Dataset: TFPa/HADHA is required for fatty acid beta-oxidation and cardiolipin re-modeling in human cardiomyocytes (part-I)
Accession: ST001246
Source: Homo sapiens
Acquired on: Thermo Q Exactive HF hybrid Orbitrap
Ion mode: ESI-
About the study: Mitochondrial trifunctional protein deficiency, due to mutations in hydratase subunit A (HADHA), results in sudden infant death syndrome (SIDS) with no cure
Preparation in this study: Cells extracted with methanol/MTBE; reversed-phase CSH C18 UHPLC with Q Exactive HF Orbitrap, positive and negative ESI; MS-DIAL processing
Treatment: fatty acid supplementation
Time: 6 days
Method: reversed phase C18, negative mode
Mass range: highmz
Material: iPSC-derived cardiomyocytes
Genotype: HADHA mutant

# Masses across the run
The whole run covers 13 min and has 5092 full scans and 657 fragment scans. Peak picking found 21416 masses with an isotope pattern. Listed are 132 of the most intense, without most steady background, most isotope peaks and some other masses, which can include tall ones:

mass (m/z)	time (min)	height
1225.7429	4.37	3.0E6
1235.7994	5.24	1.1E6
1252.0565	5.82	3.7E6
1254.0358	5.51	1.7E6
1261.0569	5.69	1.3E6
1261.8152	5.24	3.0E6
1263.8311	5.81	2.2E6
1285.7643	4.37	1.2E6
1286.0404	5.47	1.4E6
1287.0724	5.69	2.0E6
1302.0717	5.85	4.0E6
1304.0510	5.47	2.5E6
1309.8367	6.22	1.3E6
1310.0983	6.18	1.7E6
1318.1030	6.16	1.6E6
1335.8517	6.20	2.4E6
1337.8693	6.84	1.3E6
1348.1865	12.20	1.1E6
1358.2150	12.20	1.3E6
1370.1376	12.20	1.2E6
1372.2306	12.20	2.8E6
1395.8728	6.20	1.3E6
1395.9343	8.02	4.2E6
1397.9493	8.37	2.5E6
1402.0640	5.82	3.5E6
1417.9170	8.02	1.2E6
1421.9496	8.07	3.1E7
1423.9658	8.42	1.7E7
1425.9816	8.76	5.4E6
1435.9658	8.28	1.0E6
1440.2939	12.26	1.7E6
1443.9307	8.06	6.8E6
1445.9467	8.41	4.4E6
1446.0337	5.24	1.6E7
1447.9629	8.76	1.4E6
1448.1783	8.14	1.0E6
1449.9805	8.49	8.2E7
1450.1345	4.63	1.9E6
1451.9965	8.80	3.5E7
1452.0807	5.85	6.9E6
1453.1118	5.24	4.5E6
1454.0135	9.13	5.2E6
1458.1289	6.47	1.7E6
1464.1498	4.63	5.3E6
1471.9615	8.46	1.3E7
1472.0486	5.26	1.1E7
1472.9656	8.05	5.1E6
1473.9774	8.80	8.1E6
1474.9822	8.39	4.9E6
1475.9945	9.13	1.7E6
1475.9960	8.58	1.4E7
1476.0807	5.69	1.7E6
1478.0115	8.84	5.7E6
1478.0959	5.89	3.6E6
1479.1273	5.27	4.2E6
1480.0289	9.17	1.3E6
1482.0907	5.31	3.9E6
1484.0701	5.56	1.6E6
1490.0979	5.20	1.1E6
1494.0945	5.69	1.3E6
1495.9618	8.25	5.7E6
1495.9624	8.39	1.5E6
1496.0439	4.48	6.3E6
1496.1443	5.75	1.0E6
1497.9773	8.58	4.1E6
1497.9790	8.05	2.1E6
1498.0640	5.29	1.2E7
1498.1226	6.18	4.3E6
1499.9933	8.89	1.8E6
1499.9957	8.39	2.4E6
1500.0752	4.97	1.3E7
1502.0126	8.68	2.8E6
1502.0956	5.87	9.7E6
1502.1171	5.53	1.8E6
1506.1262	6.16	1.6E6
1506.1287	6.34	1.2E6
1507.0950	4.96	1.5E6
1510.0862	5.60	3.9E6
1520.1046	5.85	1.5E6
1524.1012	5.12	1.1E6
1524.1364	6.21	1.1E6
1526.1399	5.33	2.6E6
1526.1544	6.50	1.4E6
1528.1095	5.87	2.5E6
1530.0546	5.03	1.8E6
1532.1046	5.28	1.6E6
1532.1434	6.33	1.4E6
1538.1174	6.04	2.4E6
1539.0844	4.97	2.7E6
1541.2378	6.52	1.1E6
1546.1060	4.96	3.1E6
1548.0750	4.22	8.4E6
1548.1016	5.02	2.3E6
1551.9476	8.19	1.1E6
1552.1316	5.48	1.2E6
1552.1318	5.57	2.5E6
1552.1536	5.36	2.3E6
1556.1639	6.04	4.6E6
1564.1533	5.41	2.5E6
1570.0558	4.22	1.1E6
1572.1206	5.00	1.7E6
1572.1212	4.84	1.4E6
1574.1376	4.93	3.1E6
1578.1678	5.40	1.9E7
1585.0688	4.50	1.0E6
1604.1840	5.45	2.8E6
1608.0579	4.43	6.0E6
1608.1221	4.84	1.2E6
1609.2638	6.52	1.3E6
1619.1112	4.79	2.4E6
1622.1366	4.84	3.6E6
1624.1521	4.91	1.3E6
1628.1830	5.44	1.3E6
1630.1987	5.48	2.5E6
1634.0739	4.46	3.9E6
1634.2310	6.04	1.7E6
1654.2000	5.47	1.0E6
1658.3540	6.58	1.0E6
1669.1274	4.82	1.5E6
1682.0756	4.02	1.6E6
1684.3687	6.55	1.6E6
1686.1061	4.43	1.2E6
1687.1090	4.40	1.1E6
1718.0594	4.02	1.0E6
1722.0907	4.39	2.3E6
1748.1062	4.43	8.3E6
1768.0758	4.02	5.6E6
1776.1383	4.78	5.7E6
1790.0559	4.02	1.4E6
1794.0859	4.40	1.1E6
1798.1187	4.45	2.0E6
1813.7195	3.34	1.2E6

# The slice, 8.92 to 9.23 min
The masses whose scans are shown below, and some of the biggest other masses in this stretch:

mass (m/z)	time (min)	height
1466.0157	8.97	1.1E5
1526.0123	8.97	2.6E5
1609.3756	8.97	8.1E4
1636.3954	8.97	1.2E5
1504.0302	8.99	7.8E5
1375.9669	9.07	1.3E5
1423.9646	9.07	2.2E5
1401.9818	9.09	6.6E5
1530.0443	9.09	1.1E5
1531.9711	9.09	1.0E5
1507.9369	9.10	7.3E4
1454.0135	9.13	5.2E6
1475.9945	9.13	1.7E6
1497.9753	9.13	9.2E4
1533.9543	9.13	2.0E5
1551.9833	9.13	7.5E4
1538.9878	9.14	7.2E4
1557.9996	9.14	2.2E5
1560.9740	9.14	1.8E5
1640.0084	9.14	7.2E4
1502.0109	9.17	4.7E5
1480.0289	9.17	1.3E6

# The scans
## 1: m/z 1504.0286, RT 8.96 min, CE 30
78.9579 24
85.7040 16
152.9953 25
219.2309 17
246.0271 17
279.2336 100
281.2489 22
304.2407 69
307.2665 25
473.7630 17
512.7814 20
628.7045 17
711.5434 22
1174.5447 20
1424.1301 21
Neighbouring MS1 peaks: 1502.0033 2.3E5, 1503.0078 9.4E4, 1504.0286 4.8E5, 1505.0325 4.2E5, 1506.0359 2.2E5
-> Best ion formula, uncertain: C85H149O17P2-.

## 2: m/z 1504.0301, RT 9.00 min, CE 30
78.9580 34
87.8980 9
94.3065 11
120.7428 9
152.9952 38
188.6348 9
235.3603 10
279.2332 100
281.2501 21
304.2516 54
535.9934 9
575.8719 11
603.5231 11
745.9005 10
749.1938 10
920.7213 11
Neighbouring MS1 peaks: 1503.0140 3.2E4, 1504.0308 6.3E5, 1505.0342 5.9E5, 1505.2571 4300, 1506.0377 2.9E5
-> Best ion formula, uncertain: C85H149O17P2-.

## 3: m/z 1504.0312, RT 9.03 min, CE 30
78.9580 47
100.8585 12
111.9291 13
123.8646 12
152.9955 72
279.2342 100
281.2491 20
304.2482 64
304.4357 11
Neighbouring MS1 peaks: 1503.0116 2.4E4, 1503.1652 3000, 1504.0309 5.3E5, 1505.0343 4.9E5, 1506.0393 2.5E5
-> Best ion formula, uncertain: C85H149O17P2-. Estimated probability 0.62.
Annotated peaks: 281.2491: C18H33O2-; 279.2342: C18H31O2-; 152.9955: C3H6O5P-

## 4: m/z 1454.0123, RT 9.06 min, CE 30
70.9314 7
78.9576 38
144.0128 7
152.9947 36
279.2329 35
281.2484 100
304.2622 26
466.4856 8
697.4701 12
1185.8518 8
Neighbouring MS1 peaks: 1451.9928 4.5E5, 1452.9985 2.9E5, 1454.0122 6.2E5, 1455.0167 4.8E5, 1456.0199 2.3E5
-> Likely formula C81H148O17P2 ([M-H]-, ion C81H147O17P2-). Estimated probability 0.75.
Annotated peaks: 281.2484: C18H33O2-; 279.2329: C18H31O2-

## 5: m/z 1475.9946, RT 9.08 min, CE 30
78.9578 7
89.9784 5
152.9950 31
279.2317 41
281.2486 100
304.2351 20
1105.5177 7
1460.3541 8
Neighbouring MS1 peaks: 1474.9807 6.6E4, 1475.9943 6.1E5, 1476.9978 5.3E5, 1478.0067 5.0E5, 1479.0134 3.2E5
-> Elutes with scan 4, and the two masses fit one molecule, C81H148O17P2, as [M-H]- there and [M+Na-2H]- here. That would make the ion C81H146NaO17P2-.
Annotated peaks: 281.2486: C18H33O2-

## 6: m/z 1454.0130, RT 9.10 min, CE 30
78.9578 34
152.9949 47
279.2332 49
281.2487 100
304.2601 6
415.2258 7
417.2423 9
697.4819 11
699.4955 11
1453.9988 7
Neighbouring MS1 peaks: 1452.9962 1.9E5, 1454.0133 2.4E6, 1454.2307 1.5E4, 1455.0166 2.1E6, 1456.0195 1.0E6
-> Likely formula C81H148O17P2 ([M-H]-, ion C81H147O17P2-). Estimated probability 0.72. Likely class: Glycerophospholipids. A better scan would help confirm this.
Annotated peaks: 1453.9988: C81H147O17P2- precursor; 281.2487: C18H33O2-; 279.2332: C18H31O2-; 152.9949: C3H6O5P-

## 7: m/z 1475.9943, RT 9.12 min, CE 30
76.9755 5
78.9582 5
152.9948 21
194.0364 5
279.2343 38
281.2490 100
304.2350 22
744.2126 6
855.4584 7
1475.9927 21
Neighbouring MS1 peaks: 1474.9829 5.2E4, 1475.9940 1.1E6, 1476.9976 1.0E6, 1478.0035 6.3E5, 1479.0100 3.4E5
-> Comes out with scan 4, and together they fit one molecule, C81H148O17P2, as [M-H]- there and [M+Na-2H]- here. So this ion is probably C81H146NaO17P2-.
Annotated peaks: 1475.9927: C81H146NaO17P2- precursor; 281.2490: C18H33O2-; 279.2343: C18H31O2-; 78.9582: O3P-

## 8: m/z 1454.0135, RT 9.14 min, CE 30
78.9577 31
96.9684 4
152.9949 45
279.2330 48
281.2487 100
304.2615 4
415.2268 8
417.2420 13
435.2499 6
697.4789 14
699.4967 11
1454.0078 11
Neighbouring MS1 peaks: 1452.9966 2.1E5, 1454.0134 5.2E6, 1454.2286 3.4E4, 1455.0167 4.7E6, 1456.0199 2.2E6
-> Likely formula C81H148O17P2 ([M-H]-, ion C81H147O17P2-). Estimated probability 0.72. Likely class: Glycerophospholipids. A better scan would help confirm this.
Annotated peaks: 1454.0078: C81H147O17P2- precursor; 435.2499: C21H40O7P-; 281.2487: C18H33O2-; 279.2330: C18H31O2-; 152.9949: C3H6O5P-

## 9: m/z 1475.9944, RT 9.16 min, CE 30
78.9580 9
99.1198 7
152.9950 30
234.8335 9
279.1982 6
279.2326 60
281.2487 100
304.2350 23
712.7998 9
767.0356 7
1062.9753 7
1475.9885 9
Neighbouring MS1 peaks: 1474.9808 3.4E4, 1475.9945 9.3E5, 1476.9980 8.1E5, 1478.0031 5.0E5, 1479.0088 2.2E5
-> Appears at about the same time as scan 4, and together they fit one molecule, C81H148O17P2, as [M-H]- there and [M+Na-2H]- here. Going by this scan only: Best ion formula, uncertain: C83H145O17P2-. Estimated probability 0.64.
Annotated peaks: 1475.9885: C83H145O17P2- precursor; 281.2487: C18H33O2-; 279.2326: C18H31O2-; 152.9950: C3H6O5P-; 78.9580: O3P-

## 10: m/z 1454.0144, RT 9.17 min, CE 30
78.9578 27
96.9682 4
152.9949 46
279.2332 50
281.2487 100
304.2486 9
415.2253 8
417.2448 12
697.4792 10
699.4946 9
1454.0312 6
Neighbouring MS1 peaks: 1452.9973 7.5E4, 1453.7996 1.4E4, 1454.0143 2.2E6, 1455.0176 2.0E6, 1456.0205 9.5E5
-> Likely formula C81H148O17P2 ([M-H]-, ion C81H147O17P2-). Estimated probability 0.72. Likely class: Glycerophospholipids. A better scan would help confirm this.
Annotated peaks: 417.2448: C28H33O3-; 415.2253: C21H36O6P-; 281.2487: C18H33O2-; 279.2332: C18H31O2-; 152.9949: C3H6O5P-

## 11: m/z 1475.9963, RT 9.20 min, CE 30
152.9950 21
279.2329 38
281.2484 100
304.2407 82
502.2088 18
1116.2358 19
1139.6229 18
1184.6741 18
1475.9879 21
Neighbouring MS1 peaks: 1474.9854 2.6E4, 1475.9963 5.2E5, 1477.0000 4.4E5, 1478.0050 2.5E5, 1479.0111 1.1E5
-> Appears at about the same time as scan 4, and together they fit one molecule, C81H148O17P2, as [M-H]- there and [M+Na-2H]- here. That would make the ion C81H146NaO17P2-.
Annotated peaks: 1475.9879: C81H146NaO17P2- precursor; 1139.6229: C57H98NaO17P2-; 304.2407: C20H32O2-•; 281.2484: C18H33O2-; 279.2329: C18H31O2-

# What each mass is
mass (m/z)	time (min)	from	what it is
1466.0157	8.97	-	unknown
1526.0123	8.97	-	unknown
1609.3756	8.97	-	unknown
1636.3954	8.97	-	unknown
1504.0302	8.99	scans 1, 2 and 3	tentatively C85H149O17P2-
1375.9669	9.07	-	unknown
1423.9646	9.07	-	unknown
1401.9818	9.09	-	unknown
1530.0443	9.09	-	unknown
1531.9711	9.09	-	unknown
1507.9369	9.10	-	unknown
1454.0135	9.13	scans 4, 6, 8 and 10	probably C81H148O17P2 [M-H]-
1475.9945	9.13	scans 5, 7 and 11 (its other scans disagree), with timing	probably [M+Na-2H]- of the molecule that gives 1454.0135 (C81H148O17P2)
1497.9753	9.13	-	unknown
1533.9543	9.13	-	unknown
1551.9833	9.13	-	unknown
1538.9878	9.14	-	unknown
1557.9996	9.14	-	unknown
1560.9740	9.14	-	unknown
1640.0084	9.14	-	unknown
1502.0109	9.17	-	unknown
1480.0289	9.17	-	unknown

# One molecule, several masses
- At 9.13 min, 2 masses probably come from one molecule, C81H148O17P2: 1454.0135 [M-H]- and 1475.9945 [M+Na-2H]-.